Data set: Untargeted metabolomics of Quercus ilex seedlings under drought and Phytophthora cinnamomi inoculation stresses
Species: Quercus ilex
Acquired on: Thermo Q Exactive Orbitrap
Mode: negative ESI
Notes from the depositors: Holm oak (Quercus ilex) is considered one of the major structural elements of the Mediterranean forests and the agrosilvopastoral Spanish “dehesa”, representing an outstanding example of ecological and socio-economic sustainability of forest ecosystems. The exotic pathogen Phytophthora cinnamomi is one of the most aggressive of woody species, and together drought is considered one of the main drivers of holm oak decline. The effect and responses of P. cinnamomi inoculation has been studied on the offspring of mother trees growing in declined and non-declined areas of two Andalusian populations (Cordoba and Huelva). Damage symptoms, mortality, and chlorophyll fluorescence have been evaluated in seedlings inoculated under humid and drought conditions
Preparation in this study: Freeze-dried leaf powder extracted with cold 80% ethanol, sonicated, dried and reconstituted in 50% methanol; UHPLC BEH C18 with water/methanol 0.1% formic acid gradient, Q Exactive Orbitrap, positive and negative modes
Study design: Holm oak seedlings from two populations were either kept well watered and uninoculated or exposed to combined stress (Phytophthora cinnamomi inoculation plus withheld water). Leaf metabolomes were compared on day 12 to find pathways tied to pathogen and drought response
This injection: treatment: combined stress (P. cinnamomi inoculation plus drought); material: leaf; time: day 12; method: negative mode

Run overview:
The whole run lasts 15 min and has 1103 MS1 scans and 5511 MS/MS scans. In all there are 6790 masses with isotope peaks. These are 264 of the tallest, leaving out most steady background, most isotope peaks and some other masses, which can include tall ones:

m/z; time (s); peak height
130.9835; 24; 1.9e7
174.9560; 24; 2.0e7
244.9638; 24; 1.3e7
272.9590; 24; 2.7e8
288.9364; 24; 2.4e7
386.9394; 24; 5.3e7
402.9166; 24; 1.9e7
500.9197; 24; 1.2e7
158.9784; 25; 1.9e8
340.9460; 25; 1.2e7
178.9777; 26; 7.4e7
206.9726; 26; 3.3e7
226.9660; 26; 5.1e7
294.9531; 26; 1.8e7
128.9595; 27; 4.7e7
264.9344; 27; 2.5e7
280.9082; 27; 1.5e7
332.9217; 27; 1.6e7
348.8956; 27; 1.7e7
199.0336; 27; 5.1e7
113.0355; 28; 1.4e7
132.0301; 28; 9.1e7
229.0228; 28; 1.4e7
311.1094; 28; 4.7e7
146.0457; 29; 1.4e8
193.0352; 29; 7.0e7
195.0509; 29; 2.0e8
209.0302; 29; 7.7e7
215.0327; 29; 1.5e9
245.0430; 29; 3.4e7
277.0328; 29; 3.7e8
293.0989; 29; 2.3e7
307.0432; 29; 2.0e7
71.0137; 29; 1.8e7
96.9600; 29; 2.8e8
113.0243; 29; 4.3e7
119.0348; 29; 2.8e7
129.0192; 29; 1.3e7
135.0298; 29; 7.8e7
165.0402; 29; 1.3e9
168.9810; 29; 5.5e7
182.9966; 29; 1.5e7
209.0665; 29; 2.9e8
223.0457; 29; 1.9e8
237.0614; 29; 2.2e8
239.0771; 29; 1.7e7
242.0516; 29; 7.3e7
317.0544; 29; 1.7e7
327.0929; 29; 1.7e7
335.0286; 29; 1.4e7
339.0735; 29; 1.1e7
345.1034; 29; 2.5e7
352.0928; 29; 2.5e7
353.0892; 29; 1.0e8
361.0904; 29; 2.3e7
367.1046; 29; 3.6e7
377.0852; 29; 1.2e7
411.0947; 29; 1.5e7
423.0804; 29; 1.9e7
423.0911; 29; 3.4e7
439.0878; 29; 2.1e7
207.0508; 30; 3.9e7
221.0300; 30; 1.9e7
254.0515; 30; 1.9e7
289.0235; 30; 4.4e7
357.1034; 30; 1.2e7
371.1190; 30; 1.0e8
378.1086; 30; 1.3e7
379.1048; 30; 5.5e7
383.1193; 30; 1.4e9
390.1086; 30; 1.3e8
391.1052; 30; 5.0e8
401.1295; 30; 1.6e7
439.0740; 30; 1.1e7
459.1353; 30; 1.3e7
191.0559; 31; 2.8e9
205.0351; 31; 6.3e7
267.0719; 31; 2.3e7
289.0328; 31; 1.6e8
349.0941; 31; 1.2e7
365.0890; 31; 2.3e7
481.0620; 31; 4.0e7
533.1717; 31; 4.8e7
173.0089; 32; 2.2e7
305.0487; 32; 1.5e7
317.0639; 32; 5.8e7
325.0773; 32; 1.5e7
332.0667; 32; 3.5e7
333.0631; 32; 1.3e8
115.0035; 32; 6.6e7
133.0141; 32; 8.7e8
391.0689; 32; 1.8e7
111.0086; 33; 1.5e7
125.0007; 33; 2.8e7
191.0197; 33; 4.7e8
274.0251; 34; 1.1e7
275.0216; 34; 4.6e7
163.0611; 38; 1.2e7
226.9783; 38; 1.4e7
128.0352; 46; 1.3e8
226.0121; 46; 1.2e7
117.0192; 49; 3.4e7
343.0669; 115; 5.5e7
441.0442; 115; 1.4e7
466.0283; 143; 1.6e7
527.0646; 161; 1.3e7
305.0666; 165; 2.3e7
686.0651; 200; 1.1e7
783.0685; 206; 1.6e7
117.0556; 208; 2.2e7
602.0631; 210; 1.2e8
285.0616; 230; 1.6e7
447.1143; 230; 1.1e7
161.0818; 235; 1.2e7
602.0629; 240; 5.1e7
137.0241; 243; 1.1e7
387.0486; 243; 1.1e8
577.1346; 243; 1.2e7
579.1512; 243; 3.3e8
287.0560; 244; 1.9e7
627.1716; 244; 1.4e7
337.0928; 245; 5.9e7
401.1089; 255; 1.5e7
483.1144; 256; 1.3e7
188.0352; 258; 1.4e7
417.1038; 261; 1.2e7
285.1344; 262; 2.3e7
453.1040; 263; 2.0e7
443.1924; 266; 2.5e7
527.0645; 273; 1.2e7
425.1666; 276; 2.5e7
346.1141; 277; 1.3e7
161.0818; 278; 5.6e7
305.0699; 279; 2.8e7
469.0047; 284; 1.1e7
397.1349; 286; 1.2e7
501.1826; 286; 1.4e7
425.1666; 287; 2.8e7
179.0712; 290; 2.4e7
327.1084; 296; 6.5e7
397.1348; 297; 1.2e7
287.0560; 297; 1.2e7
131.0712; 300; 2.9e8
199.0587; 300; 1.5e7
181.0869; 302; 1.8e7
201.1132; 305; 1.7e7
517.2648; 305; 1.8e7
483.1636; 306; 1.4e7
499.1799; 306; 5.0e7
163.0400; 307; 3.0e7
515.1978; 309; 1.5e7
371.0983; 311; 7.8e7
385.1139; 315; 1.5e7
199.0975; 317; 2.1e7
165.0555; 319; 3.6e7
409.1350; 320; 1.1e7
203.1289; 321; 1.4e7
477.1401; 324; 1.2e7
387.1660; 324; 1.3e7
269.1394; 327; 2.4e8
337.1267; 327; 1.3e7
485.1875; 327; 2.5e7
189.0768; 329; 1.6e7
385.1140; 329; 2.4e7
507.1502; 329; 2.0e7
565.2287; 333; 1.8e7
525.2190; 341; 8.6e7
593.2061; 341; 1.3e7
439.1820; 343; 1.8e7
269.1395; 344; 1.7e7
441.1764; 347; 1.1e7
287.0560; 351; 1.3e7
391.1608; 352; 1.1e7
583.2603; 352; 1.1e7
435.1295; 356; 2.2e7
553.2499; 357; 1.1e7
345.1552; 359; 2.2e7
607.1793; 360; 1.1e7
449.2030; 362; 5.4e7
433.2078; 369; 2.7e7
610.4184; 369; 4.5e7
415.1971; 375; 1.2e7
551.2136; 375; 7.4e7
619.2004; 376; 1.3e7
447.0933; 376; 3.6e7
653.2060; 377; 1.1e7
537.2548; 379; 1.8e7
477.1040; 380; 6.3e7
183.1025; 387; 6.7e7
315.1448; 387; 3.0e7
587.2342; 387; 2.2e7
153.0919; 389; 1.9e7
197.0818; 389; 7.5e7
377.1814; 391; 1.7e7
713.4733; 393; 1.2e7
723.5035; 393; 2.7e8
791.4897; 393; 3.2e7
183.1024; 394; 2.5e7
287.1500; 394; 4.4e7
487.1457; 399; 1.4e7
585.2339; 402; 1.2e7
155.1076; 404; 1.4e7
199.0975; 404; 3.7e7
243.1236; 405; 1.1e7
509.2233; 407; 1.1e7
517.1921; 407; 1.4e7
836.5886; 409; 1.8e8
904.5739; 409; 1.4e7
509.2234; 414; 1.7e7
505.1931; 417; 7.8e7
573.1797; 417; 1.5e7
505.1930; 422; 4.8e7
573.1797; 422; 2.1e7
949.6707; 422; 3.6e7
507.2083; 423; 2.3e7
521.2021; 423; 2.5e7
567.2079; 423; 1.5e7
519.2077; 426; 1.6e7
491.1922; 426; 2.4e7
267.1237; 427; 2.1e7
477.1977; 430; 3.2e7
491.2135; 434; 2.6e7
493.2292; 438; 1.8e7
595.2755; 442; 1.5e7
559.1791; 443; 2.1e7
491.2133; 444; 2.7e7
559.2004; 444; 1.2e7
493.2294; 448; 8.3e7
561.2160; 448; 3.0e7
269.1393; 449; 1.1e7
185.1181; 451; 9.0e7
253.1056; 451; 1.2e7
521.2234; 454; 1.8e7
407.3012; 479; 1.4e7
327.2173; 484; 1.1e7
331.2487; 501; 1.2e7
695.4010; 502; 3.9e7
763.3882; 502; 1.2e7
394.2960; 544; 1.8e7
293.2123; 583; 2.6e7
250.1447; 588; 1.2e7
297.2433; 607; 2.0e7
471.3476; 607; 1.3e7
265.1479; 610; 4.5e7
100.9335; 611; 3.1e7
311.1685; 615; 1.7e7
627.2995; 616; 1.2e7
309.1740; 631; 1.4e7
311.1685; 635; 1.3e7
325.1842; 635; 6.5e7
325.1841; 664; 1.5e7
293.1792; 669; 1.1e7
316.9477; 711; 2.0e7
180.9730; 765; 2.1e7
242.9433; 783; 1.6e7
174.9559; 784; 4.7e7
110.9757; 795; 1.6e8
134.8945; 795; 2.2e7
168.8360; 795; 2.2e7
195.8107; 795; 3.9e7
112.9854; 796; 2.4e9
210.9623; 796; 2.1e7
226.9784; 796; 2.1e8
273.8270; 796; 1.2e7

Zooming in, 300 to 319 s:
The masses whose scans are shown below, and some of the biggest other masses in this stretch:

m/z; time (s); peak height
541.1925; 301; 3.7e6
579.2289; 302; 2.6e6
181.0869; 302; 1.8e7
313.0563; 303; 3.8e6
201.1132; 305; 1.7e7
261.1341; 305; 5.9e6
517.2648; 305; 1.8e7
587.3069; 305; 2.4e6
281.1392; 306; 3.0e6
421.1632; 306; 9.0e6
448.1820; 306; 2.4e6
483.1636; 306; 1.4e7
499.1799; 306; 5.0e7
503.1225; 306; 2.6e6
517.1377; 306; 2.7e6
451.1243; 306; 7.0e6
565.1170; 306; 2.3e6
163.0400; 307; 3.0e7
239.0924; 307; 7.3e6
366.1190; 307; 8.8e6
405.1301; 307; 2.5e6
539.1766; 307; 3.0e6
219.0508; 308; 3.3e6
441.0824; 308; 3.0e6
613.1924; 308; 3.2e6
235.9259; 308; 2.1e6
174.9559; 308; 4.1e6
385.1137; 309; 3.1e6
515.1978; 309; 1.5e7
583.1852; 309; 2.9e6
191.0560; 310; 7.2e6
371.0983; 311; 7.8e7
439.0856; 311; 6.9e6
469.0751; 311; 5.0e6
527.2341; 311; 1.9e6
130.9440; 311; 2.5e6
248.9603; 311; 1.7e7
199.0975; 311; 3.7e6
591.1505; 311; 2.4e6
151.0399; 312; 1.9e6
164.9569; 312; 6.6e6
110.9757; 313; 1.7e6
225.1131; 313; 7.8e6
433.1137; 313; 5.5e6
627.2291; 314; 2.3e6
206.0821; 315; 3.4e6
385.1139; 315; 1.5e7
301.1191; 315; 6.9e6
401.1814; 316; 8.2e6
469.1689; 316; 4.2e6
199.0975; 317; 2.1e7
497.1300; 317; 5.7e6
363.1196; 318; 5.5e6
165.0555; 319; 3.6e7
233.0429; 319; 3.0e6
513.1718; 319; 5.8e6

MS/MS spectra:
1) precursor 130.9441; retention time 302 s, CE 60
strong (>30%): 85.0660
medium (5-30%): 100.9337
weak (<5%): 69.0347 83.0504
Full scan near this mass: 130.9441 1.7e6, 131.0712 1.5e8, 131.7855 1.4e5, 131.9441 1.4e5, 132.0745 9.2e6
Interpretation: Likely inorganic or metal-containing ion. This scan alone may not settle the call. Confidence 0.78. The spectrum may be mixed.

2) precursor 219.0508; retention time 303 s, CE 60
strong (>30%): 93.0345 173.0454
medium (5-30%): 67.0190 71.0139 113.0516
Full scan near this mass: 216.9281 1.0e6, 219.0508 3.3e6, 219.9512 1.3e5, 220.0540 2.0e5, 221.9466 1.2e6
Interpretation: The ion is C8H11O7-. Confidence 1.00.
Assigned peaks:
67.0190: C4H3O- (loss of C4H8O6)
71.0139: C3H3O2- (loss of C5H8O5)
93.0345: C6H5O- (loss of C2H6O6)
173.0454: C7H9O5- (loss of CH2O2)

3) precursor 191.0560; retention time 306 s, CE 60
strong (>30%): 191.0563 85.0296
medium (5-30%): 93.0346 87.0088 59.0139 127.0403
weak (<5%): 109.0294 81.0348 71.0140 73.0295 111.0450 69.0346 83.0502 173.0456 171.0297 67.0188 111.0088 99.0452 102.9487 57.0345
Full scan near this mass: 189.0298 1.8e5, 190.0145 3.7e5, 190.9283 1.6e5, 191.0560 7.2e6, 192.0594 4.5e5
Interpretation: Level 2: Quinic acid | C7H12O6 | [M-H]- | O=C(O)C1(O)CC(O)C(O)C(O)C1.
Assigned peaks:
57.0345: C3H5O- (loss of C4H6O5)
59.0139: C2H3O2- acetate or sugar cross-ring ion
67.0188: C4H3O- (loss of C3H8O5)
69.0346: C4H5O- (loss of C3H6O5)
71.0140: C3H3O2- (loss of C4H8O4)
73.0295: C3H5O2- (loss of C4H6O4)
81.0348: C5H5O- (loss of C2H6O5)
83.0502: C5H7O- (loss of C2H4O5)
85.0296: C4H5O2- (loss of C3H6O4)
87.0088: C3H3O3- (loss of C4H8O3)
93.0346: C6H5O-
99.0452: C5H7O2- (loss of C2H4O4)
109.0294: C6H5O2-
111.0450: C6H7O2- (loss of CH4O4)
127.0403: C6H7O3- (loss of CH2O2 + H2O)
173.0456: C7H9O5- (loss of H2O)
191.0563: C7H11O6- (precursor)

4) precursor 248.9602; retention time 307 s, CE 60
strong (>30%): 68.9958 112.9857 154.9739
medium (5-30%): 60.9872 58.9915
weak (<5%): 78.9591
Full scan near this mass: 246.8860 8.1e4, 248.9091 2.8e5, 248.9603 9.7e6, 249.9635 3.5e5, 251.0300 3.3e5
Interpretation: The ion is C4F6NaO4-. This ion alone may not settle the call. Confidence 0.96.
Assigned peaks:
68.9958: CF3- (loss of C3F3NaO4)
112.9857: C2F3O2- (loss of C2F3NaO2)
154.9739: C2F4NaO2- (loss of C2F2O2)

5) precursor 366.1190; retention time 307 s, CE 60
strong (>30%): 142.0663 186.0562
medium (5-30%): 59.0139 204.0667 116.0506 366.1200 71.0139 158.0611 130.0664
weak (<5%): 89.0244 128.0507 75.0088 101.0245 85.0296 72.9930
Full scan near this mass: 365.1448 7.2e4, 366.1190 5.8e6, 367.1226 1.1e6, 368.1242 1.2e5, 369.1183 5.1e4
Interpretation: Likely formula C17H21NO8 ([M-H]-, ion C17H20NO8-). Confidence 1.00.
Assigned peaks:
59.0139: C2H3O2-
71.0139: C3H3O2-
89.0244: C3H5O3-
116.0506: C8H6N-
128.0507: C9H6N-
130.0664: C9H8N-
142.0663: C10H8N-
158.0611: C10H8NO-
186.0562: C11H8NO2- (loss of C6H12O6)
204.0667: C11H10NO3- (loss of C6H10O5)
366.1200: C17H20NO8- (precursor)
Chance of each structure for C17H21NO8 [M-H]-:
O=C(O)C(Cc1c[nH]c2ccccc12)OC1OC(CO)C(O)C(O)C1O (in silico) (0.22)
O=C(OC1OC(CO)C(O)C(O)C1O)C(O)Cc1cc2ccccc2[nH]1 (0.05)
other (0.73)

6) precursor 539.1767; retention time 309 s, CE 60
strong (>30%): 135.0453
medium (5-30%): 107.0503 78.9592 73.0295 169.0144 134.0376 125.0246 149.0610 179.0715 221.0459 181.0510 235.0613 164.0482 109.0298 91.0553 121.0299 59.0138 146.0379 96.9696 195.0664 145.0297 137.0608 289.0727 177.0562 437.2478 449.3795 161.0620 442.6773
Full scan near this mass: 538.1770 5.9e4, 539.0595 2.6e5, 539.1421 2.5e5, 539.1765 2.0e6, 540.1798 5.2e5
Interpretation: Likely formula C25H32O13 ([M-H]-, ion C25H31O13-). Confidence 0.92.
Assigned peaks:
59.0138: C2H3O2-
73.0295: C3H5O2-
91.0553: C7H7-
107.0503: C7H7O-
109.0298: C6H5O2-
121.0299: C7H5O2-
125.0246: C6H5O3-
134.0376: C8H6O2-•
135.0453: C8H7O2-
137.0608: C8H9O2-
145.0297: C9H5O2-
146.0379: C9H6O2-•
149.0610: C9H9O2-
164.0482: C9H8O3-•
169.0144: C7H5O5-
177.0562: C10H9O3-
179.0715: C10H11O3-
181.0510: C9H9O4-
195.0664: C10H11O4-
221.0459: C11H9O5-
235.0613: C12H11O5-
289.0727: C15H13O6-

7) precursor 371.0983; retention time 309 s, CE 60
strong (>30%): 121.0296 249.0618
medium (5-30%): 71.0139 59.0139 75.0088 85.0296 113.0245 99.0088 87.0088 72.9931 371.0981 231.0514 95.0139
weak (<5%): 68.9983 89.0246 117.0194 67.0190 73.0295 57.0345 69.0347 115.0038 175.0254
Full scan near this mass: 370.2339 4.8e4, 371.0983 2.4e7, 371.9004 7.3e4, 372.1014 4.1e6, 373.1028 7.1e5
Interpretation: [M-H]- of 6-(3-benzoyloxy-2-hydroxypropoxy)-3,4,5-trihydroxyoxane-2-carboxylic acid (C16H20O10); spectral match. O=C(OCC(O)COC1OC(C(=O)O)C(O)C(O)C1O)c1ccccc1 A positional isomer or stereoisomer could give the same spectrum.
Assigned peaks:
57.0345: C3H5O-
59.0139: C2H3O2-
67.0190: C4H3O-
68.9983: C3HO2-
69.0347: C4H5O-
71.0139: C3H3O2-
72.9931: C2HO3-
73.0295: C3H5O2-
75.0088: C2H3O3-
85.0296: C4H5O2-
87.0088: C3H3O3-
89.0246: C3H5O3-
95.0139: C5H3O2-
99.0088: C4H3O3-
113.0245: C5H5O3-
115.0038: C4H3O4-
117.0194: C4H5O4-
121.0296: C7H5O2-
175.0254: C6H7O6- (loss of C10H12O4)
231.0514: C9H11O7- (loss of C7H8O3)
249.0618: C9H13O8- (loss of C7H6O2)
371.0981: C16H19O10- (precursor)

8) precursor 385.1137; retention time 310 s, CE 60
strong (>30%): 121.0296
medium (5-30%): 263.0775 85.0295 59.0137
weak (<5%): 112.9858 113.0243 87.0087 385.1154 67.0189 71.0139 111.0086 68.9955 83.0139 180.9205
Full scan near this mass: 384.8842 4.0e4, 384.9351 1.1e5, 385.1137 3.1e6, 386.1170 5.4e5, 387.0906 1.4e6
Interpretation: Tentatively COC1C(C(=O)O)OC(OCC(O)COC(=O)c2ccccc2)C(O)C1O or a related isomer (C17H22O10, [M-H]-). Confidence 0.52.
Assigned peaks:
59.0137: C2H3O2-
85.0295: C4H5O2-
113.0243: C5H5O3-
121.0296: C7H5O2-
263.0775: C10H15O8- (loss of C7H6O2)
385.1154: C17H21O10- (precursor)

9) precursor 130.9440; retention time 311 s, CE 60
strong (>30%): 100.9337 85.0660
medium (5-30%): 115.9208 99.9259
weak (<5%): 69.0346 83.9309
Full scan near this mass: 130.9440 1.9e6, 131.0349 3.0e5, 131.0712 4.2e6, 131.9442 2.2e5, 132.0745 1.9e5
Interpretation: Likely inorganic or metal-containing ion. Confidence 0.80. The spectrum may be mixed.

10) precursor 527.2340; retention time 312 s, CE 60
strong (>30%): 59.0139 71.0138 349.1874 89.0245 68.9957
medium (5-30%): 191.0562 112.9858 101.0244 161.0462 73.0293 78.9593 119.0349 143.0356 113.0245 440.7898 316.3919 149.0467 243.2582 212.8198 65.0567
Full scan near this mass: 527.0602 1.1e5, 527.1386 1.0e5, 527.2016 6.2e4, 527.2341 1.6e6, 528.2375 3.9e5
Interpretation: Ion formula probably C22H39O14-. Confidence 0.87.
Assigned peaks:
59.0139: C2H3O2-
71.0138: C3H3O2-
73.0293: C3H5O2-
89.0245: C3H5O3-
101.0244: C4H5O3-
113.0245: C5H5O3-
119.0349: C4H7O4-
143.0356: C6H7O4-
161.0462: C6H9O5-
191.0562: C7H11O6-
349.1874: C16H29O8- (loss of C6H10O6)

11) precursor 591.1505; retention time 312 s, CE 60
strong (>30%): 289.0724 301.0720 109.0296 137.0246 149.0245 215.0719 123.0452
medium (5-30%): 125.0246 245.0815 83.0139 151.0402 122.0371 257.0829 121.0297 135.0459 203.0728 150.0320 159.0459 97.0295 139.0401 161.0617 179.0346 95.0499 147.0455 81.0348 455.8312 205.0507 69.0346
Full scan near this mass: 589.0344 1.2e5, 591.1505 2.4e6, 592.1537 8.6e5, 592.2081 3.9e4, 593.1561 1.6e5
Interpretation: The ion is C31H27O12-. Confidence 1.00.
Assigned peaks:
69.0346: C4H5O-
81.0348: C5H5O-
83.0139: C4H3O2-
95.0499: C6H7O-
97.0295: C5H5O2-
109.0296: C6H5O2-
121.0297: C7H5O2-
122.0371: C7H6O2-•
123.0452: C7H7O2-
125.0246: C6H5O3-
135.0459: C8H7O2-
137.0246: C7H5O3-
139.0401: C7H7O3-
147.0455: C9H7O2-
149.0245: C8H5O3-
151.0402: C8H7O3-
159.0459: C10H7O2-
161.0617: C10H9O2-
179.0346: C9H7O4-
205.0507: C11H9O4-
215.0719: C13H11O3-
245.0815: C14H13O4-
257.0829: C15H13O4-
289.0724: C15H13O6-
301.0720: C16H13O6-

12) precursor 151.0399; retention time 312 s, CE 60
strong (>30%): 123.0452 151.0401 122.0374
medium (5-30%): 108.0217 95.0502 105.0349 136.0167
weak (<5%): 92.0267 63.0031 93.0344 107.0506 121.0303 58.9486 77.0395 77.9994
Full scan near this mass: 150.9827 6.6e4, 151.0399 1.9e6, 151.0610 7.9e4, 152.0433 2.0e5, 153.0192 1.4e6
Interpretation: The ion is C8H7O3-. Confidence 1.00.
Assigned peaks:
95.0502: C6H7O- (loss of C2O2)
105.0349: C7H5O- (loss of CH2O2)
122.0374: C7H6O2-•
123.0452: C7H7O2- (loss of CO)
151.0401: C8H7O3- (precursor)

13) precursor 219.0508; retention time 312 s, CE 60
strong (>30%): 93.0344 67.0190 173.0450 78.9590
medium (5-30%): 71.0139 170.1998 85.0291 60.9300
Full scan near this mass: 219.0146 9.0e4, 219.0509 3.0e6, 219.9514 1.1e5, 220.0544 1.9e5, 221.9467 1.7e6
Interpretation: The ion is C8H11O7-. Confidence 0.99. Class: Organooxygen compounds.
Assigned peaks:
67.0190: C4H3O- (loss of C4H8O6)
71.0139: C3H3O2- (loss of C5H8O5)
85.0291: C4H5O2- (loss of C4H6O5)
93.0344: C6H5O- (loss of C2H6O6)
173.0450: C7H9O5- (loss of CH2O2)

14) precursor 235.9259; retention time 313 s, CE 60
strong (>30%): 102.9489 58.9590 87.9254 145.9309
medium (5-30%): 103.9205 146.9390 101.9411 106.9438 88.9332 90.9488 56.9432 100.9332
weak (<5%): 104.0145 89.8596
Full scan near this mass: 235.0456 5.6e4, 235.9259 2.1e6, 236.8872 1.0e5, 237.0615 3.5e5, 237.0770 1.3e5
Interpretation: Likely inorganic or metal-containing ion. Confidence 0.80.

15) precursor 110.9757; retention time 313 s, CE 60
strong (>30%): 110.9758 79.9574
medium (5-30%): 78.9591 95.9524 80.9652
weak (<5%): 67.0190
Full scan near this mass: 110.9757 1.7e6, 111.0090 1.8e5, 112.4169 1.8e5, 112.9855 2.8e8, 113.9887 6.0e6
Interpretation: Likely magnesium adduct ion: MgC3H3OS-. Confidence 0.68.

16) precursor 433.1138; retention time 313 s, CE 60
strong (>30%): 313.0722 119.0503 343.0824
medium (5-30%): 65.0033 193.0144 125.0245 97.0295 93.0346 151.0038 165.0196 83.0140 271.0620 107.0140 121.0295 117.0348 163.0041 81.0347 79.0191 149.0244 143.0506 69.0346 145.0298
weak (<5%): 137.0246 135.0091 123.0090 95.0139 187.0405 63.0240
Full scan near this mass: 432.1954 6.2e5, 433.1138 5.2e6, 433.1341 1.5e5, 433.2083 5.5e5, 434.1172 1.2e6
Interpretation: Likely formula C21H22O10 ([M-H]-, ion C21H21O10-). Confidence 0.98. Class: Flavonoids.
Assigned peaks:
65.0033: C4HO-
69.0346: C4H5O-
79.0191: C5H3O-
81.0347: C5H5O-
83.0140: C4H3O2-
93.0346: C6H5O-
95.0139: C5H3O2-
97.0295: C5H5O2-
117.0348: C8H5O-
119.0503: C8H7O-
121.0295: C7H5O2-
125.0245: C6H5O3-
137.0246: C7H5O3-
143.0506: C10H7O-
145.0298: C9H5O2-
149.0244: C8H5O3-
165.0196: C8H5O4-
187.0405: C11H7O3-
193.0144: C9H5O5-
271.0620: C15H11O5- (loss of C6H10O5)
313.0722: C17H13O6- (loss of C4H8O4)
343.0824: C18H15O7- (loss of C3H6O3)
Chance of each structure for C21H22O10 [M-H]-:
Hemiphloin, O=C1CC(c2ccc(O)cc2)Oc2cc(O)c(C3OC(CO)C(O)C(O)C3O)c(O)c21 (0.17)
8-C-Glucosylnaringenin, O=C1CC(c2ccc(O)cc2)Oc2c1c(O)cc(O)c2C1OC(CO)C(O)C(O)C1O (0.13)
other (0.70)

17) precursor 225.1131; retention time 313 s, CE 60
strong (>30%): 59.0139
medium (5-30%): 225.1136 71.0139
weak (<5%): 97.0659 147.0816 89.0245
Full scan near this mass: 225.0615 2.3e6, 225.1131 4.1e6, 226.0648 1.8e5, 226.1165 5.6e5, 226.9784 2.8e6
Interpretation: Likely formula C12H18O4 ([M-H]-, ion C12H17O4-). Confidence 0.98.
Assigned peaks:
59.0139: C2H3O2- (loss of C10H14O2)
71.0139: C3H3O2- (loss of C9H14O2)
97.0659: C6H9O- (loss of C6H8O3)
225.1136: C12H17O4- (precursor)
Chance of each structure for C12H18O4 [M-H]-:
12-hydroxyjasmonic acid, O=C(O)CC1CCC(=O)C1CC=CCCO (0.42)
4'-hydroxyjasmonic acid, CC(O)C=CCC1C(=O)CCC1CC(=O)O (0.06)
other (0.52)

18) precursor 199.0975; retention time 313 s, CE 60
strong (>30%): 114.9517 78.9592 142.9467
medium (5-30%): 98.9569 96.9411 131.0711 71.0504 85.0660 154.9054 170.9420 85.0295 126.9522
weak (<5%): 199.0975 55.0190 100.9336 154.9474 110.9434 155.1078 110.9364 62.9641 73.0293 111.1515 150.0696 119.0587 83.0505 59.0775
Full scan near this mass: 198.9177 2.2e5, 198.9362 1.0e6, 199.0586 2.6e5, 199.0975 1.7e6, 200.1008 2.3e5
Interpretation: Ion formula probably C10H15O4-. Much of the strong signal is not assigned to this ion.

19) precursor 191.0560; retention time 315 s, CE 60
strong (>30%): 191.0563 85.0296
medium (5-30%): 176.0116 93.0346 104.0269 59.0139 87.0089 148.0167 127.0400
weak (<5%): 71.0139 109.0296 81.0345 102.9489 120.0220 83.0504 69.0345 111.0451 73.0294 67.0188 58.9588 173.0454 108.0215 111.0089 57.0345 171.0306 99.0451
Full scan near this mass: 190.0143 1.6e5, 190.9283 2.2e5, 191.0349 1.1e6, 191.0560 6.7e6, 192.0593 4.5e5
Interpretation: Likely Quinic acid, O=C(O)C1(O)CC(O)C(O)C(O)C1 (C7H12O6, [M-H]-). Confidence 0.77.
Assigned peaks:
59.0139: C2H3O2- acetate or sugar cross-ring ion
67.0188: C4H3O- (loss of C3H8O5)
69.0345: C4H5O- (loss of C3H6O5)
71.0139: C3H3O2- (loss of C4H8O4)
73.0294: C3H5O2- (loss of C4H6O4)
81.0345: C5H5O- (loss of C2H6O5)
83.0504: C5H7O- (loss of C2H4O5)
85.0296: C4H5O2- (loss of C3H6O4)
87.0089: C3H3O3- (loss of C4H8O3)
93.0346: C6H5O-
109.0296: C6H5O2-
111.0451: C6H7O2- (loss of CH4O4)
127.0400: C6H7O3- (loss of CH2O2 + H2O)
173.0454: C7H9O5- (loss of H2O)
191.0563: C7H11O6- (precursor)
Chance of each structure for C7H12O6 [M-H]-:
Quinic acid, O=C(O)C1(O)CC(O)C(O)C(O)C1 (0.77)
1,2,4,5-tetrahydroxycyclohexane-1-carboxylic acid, O=C(O)C1(O)CC(O)C(O)CC1O (0.03)
other (0.20)

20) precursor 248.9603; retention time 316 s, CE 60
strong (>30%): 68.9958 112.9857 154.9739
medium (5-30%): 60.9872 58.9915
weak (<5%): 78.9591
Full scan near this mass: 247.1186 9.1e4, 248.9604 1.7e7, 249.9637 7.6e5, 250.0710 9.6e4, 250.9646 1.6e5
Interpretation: The ion is C4F6NaO4-. This ion alone may not settle the call. Confidence 0.96.
Assigned peaks:
68.9958: CF3- (loss of C3F3NaO4)
112.9857: C2F3O2- (loss of C2F3NaO2)
154.9739: C2F4NaO2- (loss of C2F2O2)

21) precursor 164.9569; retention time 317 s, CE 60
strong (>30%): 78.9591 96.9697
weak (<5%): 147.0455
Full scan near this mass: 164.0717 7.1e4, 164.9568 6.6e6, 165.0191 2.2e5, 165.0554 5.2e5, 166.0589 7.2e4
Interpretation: Likely formula CH5O6P ([M+Na-2H]-, ion CH3NaO6P-). This ion alone may not settle the call. Confidence 0.75.
Assigned peaks:
78.9591: O3P- (loss of CH3NaO3)
96.9697: H2O4P- (loss of CHNaO2)

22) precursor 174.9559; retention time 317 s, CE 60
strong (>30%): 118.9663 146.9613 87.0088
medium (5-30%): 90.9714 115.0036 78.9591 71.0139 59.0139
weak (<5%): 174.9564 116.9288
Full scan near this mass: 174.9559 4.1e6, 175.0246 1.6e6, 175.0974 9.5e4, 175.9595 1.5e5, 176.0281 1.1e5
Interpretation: Likely calcium adduct ion: CaC3H3O6-. Confidence 0.89.

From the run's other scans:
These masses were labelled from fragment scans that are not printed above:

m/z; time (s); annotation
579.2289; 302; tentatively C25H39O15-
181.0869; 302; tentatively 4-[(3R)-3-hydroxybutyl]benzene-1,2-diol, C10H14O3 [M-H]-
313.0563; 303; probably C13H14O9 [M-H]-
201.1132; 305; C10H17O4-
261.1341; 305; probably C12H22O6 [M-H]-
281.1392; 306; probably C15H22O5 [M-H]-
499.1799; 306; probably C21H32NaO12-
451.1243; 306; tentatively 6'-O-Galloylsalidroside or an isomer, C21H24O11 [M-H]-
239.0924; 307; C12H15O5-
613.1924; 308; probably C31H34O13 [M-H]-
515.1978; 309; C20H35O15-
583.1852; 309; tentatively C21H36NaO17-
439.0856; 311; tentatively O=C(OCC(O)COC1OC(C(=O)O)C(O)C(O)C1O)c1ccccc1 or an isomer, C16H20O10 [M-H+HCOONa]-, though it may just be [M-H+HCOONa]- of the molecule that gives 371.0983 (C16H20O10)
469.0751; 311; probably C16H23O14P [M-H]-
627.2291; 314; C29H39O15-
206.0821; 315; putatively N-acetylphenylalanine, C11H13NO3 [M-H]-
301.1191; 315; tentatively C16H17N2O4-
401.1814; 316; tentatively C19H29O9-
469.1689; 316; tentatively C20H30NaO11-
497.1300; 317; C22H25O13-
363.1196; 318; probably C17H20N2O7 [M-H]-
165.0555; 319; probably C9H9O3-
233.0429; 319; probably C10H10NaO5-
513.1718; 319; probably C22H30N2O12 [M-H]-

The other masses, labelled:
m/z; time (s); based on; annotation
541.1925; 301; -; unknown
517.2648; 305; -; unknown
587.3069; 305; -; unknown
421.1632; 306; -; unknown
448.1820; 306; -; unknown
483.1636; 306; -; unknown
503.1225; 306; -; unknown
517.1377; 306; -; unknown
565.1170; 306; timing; probably [M+CF3COO]- of the molecule that gives 451.1243 (tentatively 6'-O-Galloylsalidroside or an isomer)
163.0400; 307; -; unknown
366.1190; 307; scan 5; probably C17H21NO8 [M-H]-
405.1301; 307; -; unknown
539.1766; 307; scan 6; probably C25H32O13 [M-H]-
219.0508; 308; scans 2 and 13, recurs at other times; C8H11O7- (perhaps background, or a peak's tail)
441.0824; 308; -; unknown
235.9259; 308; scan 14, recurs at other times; probably an inorganic or metal-containing ion (perhaps background, or a peak's tail)
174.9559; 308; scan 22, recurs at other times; probably a calcium adduct ion (perhaps background, or a peak's tail)
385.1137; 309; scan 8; tentatively COC1C(C(=O)O)OC(OCC(O)COC(=O)c2ccccc2)C(O)C1O or an isomer, C17H22O10 [M-H]-
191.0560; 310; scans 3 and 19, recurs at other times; putatively Quinic acid, C7H12O6 [M-H]- (perhaps background, or a peak's tail)
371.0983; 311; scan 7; putatively 6-(3-benzoyloxy-2-hydroxypropoxy)-3,4,5-trihydroxyoxane-2-carboxylic acid or an isomer, C16H20O10 [M-H]-
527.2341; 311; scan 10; tentatively C22H39O14-
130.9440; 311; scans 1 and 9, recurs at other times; probably an inorganic or metal-containing ion (perhaps background, or a peak's tail)
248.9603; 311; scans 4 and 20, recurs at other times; probably C4F6NaO4- (perhaps background, or a peak's tail)
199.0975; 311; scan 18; tentatively C10H15O4- (the spectrum may be mixed)
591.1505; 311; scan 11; C31H27O12-
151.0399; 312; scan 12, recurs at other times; C8H7O3- (perhaps background, or a peak's tail)
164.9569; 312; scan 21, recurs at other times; probably CH5O6P [M+Na-2H]- (perhaps background, or a peak's tail)
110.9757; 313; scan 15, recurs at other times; probably a magnesium adduct ion (perhaps background, or a peak's tail)
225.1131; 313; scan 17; probably C12H18O4 [M-H]-
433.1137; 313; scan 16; probably C21H22O10 [M-H]-
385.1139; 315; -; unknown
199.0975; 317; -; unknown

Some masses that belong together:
- At 306 s, 2 masses probably come from one molecule, tentatively 6'-O-Galloylsalidroside or an isomer (C21H24O11): 451.1243 [M-H]- and 565.1170 [M+CF3COO]-.